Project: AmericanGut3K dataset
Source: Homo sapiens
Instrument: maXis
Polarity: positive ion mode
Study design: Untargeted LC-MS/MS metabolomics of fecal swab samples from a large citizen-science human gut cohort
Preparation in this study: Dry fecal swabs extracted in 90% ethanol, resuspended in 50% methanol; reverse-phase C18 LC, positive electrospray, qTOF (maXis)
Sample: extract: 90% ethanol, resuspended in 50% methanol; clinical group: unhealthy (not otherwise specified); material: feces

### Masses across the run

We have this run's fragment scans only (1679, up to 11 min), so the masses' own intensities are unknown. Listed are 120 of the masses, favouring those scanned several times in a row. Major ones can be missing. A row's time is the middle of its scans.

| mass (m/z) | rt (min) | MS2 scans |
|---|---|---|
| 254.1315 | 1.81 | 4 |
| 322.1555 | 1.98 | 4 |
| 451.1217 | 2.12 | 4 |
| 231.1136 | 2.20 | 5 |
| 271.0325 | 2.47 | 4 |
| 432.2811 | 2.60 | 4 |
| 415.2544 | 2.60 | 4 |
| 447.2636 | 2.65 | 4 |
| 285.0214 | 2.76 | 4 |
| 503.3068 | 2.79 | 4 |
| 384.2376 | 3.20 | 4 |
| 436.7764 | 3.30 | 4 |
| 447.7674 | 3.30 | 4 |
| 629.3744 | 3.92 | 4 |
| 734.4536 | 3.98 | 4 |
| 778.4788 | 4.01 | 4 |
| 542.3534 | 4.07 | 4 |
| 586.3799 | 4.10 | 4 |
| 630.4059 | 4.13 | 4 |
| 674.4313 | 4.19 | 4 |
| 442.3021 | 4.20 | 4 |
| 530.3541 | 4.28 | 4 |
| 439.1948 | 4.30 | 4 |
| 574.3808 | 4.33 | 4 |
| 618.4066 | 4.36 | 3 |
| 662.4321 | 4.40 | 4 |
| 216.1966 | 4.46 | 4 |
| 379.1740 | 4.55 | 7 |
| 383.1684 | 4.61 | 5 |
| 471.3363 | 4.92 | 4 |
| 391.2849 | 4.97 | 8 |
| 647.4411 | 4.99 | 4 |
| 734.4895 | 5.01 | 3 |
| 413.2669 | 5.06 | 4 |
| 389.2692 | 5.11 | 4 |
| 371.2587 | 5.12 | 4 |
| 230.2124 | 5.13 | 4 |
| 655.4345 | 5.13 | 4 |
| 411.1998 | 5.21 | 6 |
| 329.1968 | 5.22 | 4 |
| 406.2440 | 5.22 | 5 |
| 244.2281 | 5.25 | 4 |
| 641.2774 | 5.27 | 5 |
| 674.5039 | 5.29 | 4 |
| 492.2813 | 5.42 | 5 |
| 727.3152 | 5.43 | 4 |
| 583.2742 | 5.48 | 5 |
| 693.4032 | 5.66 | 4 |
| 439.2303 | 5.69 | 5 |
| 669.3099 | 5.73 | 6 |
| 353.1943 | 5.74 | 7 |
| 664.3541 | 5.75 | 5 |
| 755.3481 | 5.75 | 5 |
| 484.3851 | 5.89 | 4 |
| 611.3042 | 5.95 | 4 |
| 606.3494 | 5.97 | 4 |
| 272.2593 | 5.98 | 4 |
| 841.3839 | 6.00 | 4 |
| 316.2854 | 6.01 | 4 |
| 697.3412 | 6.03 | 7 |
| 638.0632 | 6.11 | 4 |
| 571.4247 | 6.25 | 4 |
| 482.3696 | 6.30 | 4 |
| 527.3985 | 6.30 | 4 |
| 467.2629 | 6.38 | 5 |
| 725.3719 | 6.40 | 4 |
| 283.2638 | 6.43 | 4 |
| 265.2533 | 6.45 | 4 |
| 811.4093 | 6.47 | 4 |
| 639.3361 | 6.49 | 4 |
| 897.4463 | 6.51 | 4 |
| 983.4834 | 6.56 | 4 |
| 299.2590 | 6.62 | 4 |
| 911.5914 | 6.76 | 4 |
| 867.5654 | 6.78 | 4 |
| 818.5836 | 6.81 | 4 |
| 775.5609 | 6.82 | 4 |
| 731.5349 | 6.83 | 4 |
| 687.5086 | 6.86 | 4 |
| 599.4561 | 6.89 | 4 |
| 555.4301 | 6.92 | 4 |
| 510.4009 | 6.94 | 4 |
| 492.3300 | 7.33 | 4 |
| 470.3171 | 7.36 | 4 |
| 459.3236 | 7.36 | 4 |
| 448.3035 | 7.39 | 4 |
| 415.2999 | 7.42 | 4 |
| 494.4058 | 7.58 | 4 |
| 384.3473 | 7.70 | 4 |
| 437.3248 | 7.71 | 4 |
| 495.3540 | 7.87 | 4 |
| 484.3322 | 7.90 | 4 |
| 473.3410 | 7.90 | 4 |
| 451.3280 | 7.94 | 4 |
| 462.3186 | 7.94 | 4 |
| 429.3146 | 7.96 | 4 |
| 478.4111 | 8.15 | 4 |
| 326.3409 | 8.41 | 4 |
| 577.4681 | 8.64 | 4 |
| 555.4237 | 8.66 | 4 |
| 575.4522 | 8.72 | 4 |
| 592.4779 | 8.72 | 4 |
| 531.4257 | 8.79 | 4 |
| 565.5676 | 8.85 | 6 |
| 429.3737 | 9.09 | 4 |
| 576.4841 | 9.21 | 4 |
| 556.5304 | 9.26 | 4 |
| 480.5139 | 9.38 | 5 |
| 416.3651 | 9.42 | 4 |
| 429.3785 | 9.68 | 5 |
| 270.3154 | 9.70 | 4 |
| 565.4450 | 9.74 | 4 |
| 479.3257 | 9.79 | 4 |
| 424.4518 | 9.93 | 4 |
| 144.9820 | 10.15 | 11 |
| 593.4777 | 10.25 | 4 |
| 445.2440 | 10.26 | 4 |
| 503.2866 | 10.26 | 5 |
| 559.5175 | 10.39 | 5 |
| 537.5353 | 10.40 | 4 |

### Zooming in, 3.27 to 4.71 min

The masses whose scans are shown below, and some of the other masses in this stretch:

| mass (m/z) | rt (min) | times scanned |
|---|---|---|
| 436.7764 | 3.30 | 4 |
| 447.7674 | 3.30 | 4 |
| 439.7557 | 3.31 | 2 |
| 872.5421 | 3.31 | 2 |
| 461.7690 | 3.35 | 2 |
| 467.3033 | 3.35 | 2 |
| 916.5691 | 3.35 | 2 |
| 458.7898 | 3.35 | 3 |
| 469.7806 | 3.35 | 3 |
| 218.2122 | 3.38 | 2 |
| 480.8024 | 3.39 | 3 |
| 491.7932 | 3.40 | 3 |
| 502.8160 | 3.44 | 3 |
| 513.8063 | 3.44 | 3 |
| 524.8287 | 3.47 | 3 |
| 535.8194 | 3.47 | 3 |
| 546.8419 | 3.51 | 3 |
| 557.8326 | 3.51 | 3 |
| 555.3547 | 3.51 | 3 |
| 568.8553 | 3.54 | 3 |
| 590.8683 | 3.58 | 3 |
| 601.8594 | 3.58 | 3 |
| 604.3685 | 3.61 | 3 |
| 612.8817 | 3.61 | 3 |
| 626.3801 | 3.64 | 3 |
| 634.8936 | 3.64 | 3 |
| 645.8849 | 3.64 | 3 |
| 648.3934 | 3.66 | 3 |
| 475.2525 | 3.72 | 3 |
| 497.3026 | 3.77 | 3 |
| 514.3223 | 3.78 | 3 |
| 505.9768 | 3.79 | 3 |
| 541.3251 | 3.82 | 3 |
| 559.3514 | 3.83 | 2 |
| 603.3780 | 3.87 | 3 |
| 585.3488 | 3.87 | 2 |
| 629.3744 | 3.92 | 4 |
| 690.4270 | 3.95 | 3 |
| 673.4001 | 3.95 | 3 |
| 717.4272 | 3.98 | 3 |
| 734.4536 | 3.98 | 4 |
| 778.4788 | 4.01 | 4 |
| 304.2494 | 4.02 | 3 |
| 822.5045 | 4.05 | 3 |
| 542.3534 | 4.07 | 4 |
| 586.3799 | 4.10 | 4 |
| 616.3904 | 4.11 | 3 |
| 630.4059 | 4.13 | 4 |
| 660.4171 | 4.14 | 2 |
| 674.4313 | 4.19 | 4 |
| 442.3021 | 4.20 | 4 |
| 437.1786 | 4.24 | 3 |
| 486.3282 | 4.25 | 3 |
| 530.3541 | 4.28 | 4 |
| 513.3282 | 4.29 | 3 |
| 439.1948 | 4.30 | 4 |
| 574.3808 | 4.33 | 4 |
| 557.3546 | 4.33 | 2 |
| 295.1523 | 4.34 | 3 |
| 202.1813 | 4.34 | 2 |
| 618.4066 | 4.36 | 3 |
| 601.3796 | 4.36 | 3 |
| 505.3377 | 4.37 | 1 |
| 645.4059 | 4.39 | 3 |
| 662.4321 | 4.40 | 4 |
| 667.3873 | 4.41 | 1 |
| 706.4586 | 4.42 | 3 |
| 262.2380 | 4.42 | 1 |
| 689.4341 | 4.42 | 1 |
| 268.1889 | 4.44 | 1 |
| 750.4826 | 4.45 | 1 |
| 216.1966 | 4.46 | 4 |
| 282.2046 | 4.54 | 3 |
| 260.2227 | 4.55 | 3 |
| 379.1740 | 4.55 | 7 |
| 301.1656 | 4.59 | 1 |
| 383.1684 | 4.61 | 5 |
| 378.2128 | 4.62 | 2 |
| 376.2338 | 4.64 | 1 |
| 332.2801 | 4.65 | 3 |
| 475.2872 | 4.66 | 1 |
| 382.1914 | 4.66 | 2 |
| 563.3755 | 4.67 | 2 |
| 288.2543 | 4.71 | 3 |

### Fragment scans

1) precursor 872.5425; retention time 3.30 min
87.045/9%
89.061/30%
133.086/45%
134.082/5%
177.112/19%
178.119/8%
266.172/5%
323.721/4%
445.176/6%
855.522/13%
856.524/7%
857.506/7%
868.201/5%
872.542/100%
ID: [M+NH4]+ of C38H78O20, probably OCCOCCOCCOCCOCCOCCOCCOCCOCCOCCOCCOCCOCCOCCOCCOCCOCCOCCOCCO.
Chance of each structure for C38H78O20 [M+NH4]+: OCCOCCOCCOCCOCCOCCOCCOCCOCCOCCOCCOCCOCCOCCOCCOCCOCCOCCOCCO 0.72; not listed 0.28

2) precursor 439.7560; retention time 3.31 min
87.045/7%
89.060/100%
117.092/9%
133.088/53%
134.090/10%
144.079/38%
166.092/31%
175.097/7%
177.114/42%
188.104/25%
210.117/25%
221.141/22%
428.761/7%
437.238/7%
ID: By mass alone: 117.092 C6H13O2+, 89.060 C4H9O2+, 87.045 C4H7O2+.

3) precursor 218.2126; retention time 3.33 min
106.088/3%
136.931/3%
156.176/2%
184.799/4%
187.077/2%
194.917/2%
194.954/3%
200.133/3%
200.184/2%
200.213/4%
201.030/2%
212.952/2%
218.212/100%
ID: Composition C12H28NO2+; not identified further. This scan alone may not settle the call.

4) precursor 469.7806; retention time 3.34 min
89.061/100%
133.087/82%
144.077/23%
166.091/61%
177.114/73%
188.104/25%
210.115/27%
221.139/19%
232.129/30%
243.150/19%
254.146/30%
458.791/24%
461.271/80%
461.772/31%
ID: No annotation.

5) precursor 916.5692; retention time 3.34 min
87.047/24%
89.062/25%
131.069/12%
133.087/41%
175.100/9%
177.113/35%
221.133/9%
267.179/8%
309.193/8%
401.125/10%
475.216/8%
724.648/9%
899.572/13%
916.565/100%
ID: Tentative composition C40H86NO21+.

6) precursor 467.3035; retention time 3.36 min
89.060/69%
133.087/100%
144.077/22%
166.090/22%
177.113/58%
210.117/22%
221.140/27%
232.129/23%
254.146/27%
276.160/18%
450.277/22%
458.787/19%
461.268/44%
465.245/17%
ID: Tentative composition C26H43O7+. This scan alone may not settle the call.

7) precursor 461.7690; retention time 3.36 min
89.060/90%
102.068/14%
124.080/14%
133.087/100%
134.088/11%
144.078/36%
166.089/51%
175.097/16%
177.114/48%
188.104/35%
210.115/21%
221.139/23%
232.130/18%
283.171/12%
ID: By mass alone: 89.060 C4H9O2+.

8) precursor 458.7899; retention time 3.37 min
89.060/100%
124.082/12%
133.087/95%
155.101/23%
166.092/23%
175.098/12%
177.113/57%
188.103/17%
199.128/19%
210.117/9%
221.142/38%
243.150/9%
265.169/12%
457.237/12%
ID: By mass alone: 89.060 C4H9O2+.

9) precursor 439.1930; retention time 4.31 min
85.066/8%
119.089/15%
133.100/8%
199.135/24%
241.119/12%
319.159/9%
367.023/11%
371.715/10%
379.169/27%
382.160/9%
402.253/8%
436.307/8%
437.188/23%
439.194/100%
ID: Tentative composition C20H32NaO9+. This scan alone may not settle the call.

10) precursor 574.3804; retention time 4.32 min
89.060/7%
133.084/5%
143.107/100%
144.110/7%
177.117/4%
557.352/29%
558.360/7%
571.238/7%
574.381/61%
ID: [M+NH4]+ of C26H52O12; best candidate, uncertain: CCCCCC(=O)OCCOCCOCCOCCOCCOCCOCCOCCOCCOCCO.
Chance of each structure for C26H52O12 [M+NH4]+: CCCCCC(=O)OCCOCCOCCOCCOCCOCCOCCOCCOCCOCCO 0.69; CCC(C)(C)C(=O)OCCOCCOCCOCCOCCOCCOCCOCCOCCOCCO 0.04; not listed 0.27
Peak assignments: 574.381 C26H56NO12+ precursor; 557.352 C26H53O12+ loss of NH3; 143.107 C8H15O2+; 89.060 C4H9O2+

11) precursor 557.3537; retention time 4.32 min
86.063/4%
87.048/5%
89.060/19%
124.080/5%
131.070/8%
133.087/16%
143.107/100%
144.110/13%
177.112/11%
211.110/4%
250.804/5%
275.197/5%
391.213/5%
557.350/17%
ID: Appears at about the same time as scan 10, and together they fit one molecule, C26H52O12, as [M+NH4]+ there and [M+H]+ here. So this ion is probably C26H53O12+.
Peak assignments: 557.350 C26H53O12+ precursor; 211.110 C15H15O+; 143.107 C8H15O2+; 131.070 C6H11O3+; 89.060 C4H9O2+

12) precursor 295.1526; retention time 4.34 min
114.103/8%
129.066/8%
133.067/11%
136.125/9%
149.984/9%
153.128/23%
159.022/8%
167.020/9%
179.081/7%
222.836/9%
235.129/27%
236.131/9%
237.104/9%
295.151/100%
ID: Tentative composition C14H24NaO5+. This scan alone may not settle the call.

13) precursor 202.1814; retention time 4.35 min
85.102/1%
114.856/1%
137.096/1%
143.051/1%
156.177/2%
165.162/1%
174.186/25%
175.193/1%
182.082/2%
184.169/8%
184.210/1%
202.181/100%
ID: Composition C11H24NO2+; not identified further. This scan alone may not settle the call.

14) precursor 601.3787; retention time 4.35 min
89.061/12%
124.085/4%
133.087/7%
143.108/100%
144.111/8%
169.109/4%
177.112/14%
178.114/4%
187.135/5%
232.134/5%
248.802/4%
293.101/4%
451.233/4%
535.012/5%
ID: Tentative composition C28H57O13+. This scan alone may not settle the call.

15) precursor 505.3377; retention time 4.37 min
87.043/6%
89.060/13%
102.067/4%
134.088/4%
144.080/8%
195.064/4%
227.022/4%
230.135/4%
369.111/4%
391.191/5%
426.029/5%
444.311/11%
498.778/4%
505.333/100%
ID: Tentative composition C26H49O9+. This scan alone may not settle the call.

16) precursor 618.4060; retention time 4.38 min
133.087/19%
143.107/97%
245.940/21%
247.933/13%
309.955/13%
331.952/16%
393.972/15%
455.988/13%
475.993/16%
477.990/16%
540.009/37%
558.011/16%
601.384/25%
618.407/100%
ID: Composition C28H60NO13+; not identified further. This scan alone may not settle the call.

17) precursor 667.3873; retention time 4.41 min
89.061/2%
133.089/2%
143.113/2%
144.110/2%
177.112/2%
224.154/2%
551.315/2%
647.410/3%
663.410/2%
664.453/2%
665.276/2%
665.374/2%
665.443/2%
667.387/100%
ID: Tentative composition C30H60NaO14+. This ion alone may not settle the call.

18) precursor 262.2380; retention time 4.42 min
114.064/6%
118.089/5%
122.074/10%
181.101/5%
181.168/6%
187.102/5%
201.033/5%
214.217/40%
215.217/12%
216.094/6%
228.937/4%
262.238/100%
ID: Tentative composition C14H32NO3+.

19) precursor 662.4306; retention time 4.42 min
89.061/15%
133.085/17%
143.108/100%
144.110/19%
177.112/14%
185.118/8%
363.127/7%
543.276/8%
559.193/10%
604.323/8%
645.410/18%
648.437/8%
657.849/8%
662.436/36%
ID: Tentative composition C30H64NO14+. Much of the strong signal is not assigned to this ion.

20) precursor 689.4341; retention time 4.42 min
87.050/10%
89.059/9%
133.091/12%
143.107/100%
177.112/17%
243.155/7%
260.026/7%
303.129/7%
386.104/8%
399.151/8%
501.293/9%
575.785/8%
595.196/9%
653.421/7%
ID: Tentative composition C32H65O15+. This ion alone may not settle the call.
Peak assignments: 303.129 C10H23O10+; 143.107 C8H15O2+; 89.059 C4H9O2+

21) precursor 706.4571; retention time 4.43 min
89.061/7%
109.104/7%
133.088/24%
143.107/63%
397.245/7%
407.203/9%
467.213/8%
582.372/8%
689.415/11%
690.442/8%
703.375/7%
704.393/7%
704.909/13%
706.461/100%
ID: Tentative composition C32H68NO15+. This scan alone may not settle the call.
Peak assignments: 706.461 C32H68NO15+ precursor; 143.107 C8H15O2+

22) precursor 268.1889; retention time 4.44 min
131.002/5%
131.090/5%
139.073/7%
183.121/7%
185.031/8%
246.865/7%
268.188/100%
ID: Tentative composition C13H27NNaO3+. This ion alone may not settle the call.

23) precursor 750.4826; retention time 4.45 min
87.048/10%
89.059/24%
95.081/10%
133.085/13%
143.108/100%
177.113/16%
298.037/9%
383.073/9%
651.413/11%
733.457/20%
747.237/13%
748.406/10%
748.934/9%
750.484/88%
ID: Tentative composition C34H72NO16+. This scan alone may not settle the call.

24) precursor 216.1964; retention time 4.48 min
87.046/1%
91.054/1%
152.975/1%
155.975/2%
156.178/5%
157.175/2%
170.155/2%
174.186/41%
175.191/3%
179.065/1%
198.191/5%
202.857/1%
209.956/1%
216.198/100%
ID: Precursor loses C2H2O to 174.186. By mass alone: 174.186 C10H24NO+. Ranked ion formulas (unconfirmed): C12H26NO2+, score 0.13.

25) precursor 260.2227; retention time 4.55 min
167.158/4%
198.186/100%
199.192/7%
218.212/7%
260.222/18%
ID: Tentative composition C14H30NO3+. This scan alone may not settle the call.

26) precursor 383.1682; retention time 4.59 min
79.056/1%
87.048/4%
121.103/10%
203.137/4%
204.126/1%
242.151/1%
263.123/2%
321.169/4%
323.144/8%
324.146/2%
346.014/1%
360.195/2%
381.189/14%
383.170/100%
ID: Tentative composition C17H28NaO8+. This scan alone may not settle the call.

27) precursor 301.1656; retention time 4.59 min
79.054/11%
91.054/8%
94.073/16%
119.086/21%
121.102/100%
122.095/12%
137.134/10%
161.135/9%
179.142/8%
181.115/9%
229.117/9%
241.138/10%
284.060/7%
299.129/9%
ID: Tentative composition C16H21N4O2+.

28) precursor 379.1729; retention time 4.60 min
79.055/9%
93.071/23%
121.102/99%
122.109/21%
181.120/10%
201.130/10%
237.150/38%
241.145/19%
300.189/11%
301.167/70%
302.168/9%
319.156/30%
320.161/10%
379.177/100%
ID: Tentative composition C20H27O7+. This scan alone may not settle the call.

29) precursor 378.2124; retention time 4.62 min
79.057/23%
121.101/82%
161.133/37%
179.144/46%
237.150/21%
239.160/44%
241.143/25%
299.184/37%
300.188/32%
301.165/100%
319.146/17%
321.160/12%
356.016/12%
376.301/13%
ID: Tentative composition C17H32NO8+. This scan alone may not settle the call.
Peak assignments: 301.165 C15H25O6+ loss of C2H7NO2; 299.184 C16H27O5+ loss of CH5NO3; 241.143 C13H21O4+ loss of C4H11NO4; 161.133 C12H17+; 121.101 C9H13+

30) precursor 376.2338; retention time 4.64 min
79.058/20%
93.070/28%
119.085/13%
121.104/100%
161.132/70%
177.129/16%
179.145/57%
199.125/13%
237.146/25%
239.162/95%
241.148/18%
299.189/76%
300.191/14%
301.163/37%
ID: Composition C18H34NO7+; not identified further. This scan alone may not settle the call.

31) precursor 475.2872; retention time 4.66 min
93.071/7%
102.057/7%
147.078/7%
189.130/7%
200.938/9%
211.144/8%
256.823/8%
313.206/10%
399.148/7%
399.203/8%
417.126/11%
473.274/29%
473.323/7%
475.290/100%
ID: Tentative composition C28H43O4S+. This scan alone may not settle the call.

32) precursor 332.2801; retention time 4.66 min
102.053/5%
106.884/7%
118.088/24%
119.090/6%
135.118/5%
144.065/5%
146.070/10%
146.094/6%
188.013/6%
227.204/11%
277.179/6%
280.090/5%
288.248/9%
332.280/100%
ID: Tentative composition C18H38NO4+. This scan alone may not settle the call.

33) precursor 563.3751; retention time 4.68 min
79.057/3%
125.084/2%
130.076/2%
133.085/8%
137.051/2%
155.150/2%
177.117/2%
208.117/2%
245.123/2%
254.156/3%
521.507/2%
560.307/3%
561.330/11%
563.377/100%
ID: Composition C27H56NaO10+; not identified further. This ion alone may not settle the call.

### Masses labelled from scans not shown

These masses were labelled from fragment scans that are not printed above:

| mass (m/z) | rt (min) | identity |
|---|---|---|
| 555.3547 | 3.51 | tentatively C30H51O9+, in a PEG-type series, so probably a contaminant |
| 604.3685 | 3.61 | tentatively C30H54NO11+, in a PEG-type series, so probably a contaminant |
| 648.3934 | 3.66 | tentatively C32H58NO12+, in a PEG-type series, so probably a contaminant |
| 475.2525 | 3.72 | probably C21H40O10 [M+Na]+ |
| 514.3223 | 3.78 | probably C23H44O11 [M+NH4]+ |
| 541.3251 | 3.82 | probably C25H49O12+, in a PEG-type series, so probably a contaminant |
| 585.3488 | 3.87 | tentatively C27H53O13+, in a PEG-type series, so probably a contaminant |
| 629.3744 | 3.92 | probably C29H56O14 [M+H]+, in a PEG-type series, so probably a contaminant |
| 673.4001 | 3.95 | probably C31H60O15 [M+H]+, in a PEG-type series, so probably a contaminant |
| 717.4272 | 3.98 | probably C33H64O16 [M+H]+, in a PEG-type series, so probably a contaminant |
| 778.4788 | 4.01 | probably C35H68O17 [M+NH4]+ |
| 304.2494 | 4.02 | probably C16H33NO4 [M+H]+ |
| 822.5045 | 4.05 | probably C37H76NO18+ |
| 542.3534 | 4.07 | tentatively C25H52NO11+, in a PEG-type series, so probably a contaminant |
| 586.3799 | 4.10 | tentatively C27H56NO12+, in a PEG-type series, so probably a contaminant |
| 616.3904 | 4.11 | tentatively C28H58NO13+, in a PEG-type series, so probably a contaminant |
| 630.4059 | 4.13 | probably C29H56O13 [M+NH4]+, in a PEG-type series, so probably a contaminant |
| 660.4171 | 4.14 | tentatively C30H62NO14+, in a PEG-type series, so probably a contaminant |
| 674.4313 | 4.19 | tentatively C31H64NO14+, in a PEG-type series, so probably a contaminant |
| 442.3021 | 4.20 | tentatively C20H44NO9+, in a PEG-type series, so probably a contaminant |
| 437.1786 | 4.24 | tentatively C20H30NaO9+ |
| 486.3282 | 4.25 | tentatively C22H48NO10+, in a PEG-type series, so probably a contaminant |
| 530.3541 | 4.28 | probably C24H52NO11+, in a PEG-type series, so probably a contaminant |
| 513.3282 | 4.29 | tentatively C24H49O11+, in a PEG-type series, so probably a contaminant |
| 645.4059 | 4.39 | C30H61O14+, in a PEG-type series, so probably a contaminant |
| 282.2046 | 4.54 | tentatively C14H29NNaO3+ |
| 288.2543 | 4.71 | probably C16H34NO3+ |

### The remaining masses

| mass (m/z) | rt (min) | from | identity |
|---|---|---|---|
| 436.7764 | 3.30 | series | probably an ethoxylated polymer, in a series 44.026 Da apart in neutral mass |
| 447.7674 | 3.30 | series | probably an ethoxylated polymer, in a series 44.026 Da apart in neutral mass |
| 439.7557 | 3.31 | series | probably an ethoxylated polymer, in a series 44.026 Da apart in neutral mass |
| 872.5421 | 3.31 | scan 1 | likely OCCOCCOCCOCCOCCOCCOCCOCCOCCOCCOCCOCCOCCOCCOCCOCCOCCOCCOCCO, C38H78O20 [M+NH4]+, usually a lab contaminant |
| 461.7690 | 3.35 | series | probably an ethoxylated polymer, in a series 44.026 Da apart in neutral mass |
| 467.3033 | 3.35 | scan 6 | tentatively C26H43O7+, in a PEG-type series, so probably a contaminant |
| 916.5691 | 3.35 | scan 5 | tentatively C40H86NO21+ |
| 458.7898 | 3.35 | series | probably an ethoxylated polymer, in a series 44.026 Da apart in neutral mass |
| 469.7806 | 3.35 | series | probably an ethoxylated polymer, in a series 44.026 Da apart in neutral mass |
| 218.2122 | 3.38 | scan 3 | probably C12H28NO2+ |
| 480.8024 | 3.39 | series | probably an ethoxylated polymer, in a series 44.026 Da apart in neutral mass |
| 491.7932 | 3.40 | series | probably an ethoxylated polymer, in a series 44.026 Da apart in neutral mass |
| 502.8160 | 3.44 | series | probably an ethoxylated polymer, in a series 44.026 Da apart in neutral mass |
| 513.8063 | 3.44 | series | probably an ethoxylated polymer, in a series 44.026 Da apart in neutral mass |
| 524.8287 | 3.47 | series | probably an ethoxylated polymer, in a series 44.026 Da apart in neutral mass |
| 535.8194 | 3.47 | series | probably an ethoxylated polymer, in a series 44.026 Da apart in neutral mass |
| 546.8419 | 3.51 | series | probably an ethoxylated polymer, in a series 44.026 Da apart in neutral mass |
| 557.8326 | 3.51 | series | probably an ethoxylated polymer, in a series 44.026 Da apart in neutral mass |
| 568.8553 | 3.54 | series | probably an ethoxylated polymer, in a series 44.026 Da apart in neutral mass |
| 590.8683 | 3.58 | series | probably an ethoxylated polymer, in a series 44.026 Da apart in neutral mass |
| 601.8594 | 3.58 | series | probably an ethoxylated polymer, in a series 44.026 Da apart in neutral mass |
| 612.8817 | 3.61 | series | probably an ethoxylated polymer, in a series 44.026 Da apart in neutral mass |
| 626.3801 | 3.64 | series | probably an ethoxylated polymer, in a series 44.026 Da apart in neutral mass |
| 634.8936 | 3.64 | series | probably an ethoxylated polymer, in a series 44.026 Da apart in neutral mass |
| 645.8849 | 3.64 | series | probably an ethoxylated polymer, in a series 44.026 Da apart in neutral mass |
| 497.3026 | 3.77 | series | probably an ethoxylated polymer, in a series 44.026 Da apart in neutral mass |
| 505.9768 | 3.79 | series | probably an ethoxylated polymer, in a series 44.026 Da apart in neutral mass |
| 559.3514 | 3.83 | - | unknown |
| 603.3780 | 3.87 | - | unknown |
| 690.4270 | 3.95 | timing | probably [M+NH4]+ of the molecule that gives 673.4001 (C31H60O15), in a PEG-type series, so probably a contaminant |
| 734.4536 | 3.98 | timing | probably [M+NH4]+ of the molecule that gives 717.4272 (C33H64O16), in a PEG-type series, so probably a contaminant |
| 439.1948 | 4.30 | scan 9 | tentatively C20H32NaO9+ |
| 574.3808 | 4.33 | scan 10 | tentatively CCCCCC(=O)OCCOCCOCCOCCOCCOCCOCCOCCOCCOCCO, C26H52O12 [M+NH4]+, usually a lab contaminant |
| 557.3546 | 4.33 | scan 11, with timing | probably [M+H]+ of the molecule that gives 574.3808 (tentatively CCCCCC(=O)OCCOCCOCCOCCOCCOCCOCCOCCOCCOCCO), usually a lab contaminant |
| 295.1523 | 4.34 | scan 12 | tentatively C14H24NaO5+ |
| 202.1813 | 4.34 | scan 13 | probably C11H24NO2+ |
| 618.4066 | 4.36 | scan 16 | probably C28H60NO13+, in a PEG-type series, so probably a contaminant |
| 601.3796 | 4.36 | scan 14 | tentatively C28H57O13+, in a PEG-type series, so probably a contaminant |
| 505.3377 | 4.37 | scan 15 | tentatively C26H49O9+ |
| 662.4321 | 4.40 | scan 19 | tentatively C30H64NO14+ (the spectrum may be mixed), in a PEG-type series, so probably a contaminant |
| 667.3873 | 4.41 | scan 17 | tentatively C30H60NaO14+ |
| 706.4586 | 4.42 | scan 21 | tentatively C32H68NO15+, in a PEG-type series, so probably a contaminant |
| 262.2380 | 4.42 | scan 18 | tentatively C14H32NO3+ |
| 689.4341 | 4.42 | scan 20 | tentatively C32H65O15+, in a PEG-type series, so probably a contaminant |
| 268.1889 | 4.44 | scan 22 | tentatively C13H27NNaO3+ |
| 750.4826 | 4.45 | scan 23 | tentatively C34H72NO16+, in a PEG-type series, so probably a contaminant |
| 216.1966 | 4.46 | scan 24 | unknown |
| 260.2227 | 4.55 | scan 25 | tentatively C14H30NO3+ |
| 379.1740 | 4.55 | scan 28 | tentatively C20H27O7+ |
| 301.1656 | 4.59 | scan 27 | tentatively C16H21N4O2+ |
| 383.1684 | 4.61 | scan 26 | tentatively C17H28NaO8+ |
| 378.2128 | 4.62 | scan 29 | tentatively C17H32NO8+ |
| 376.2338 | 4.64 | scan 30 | probably C18H34NO7+ |
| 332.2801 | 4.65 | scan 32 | tentatively C18H38NO4+ |
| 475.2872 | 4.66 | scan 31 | tentatively C28H43O4S+ |
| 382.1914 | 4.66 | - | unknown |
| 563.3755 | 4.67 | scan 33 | probably C27H56NaO10+ |

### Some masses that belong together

- At 3.95 min, 2 masses probably come from one molecule, C31H60O15, in a PEG-type series, so probably a contaminant: 673.4001 [M+H]+ and 690.4270 [M+NH4]+.
- At 3.98 min, 2 masses probably come from one molecule, C33H64O16, in a PEG-type series, so probably a contaminant: 717.4272 [M+H]+ and 734.4536 [M+NH4]+.
- At 4.33 min, 2 masses probably come from one molecule, tentatively CCCCCC(=O)OCCOCCOCCOCCOCCOCCOCCOCCOCCOCCO (C26H52O12), usually a lab contaminant: 574.3808 [M+NH4]+ and 557.3546 [M+H]+.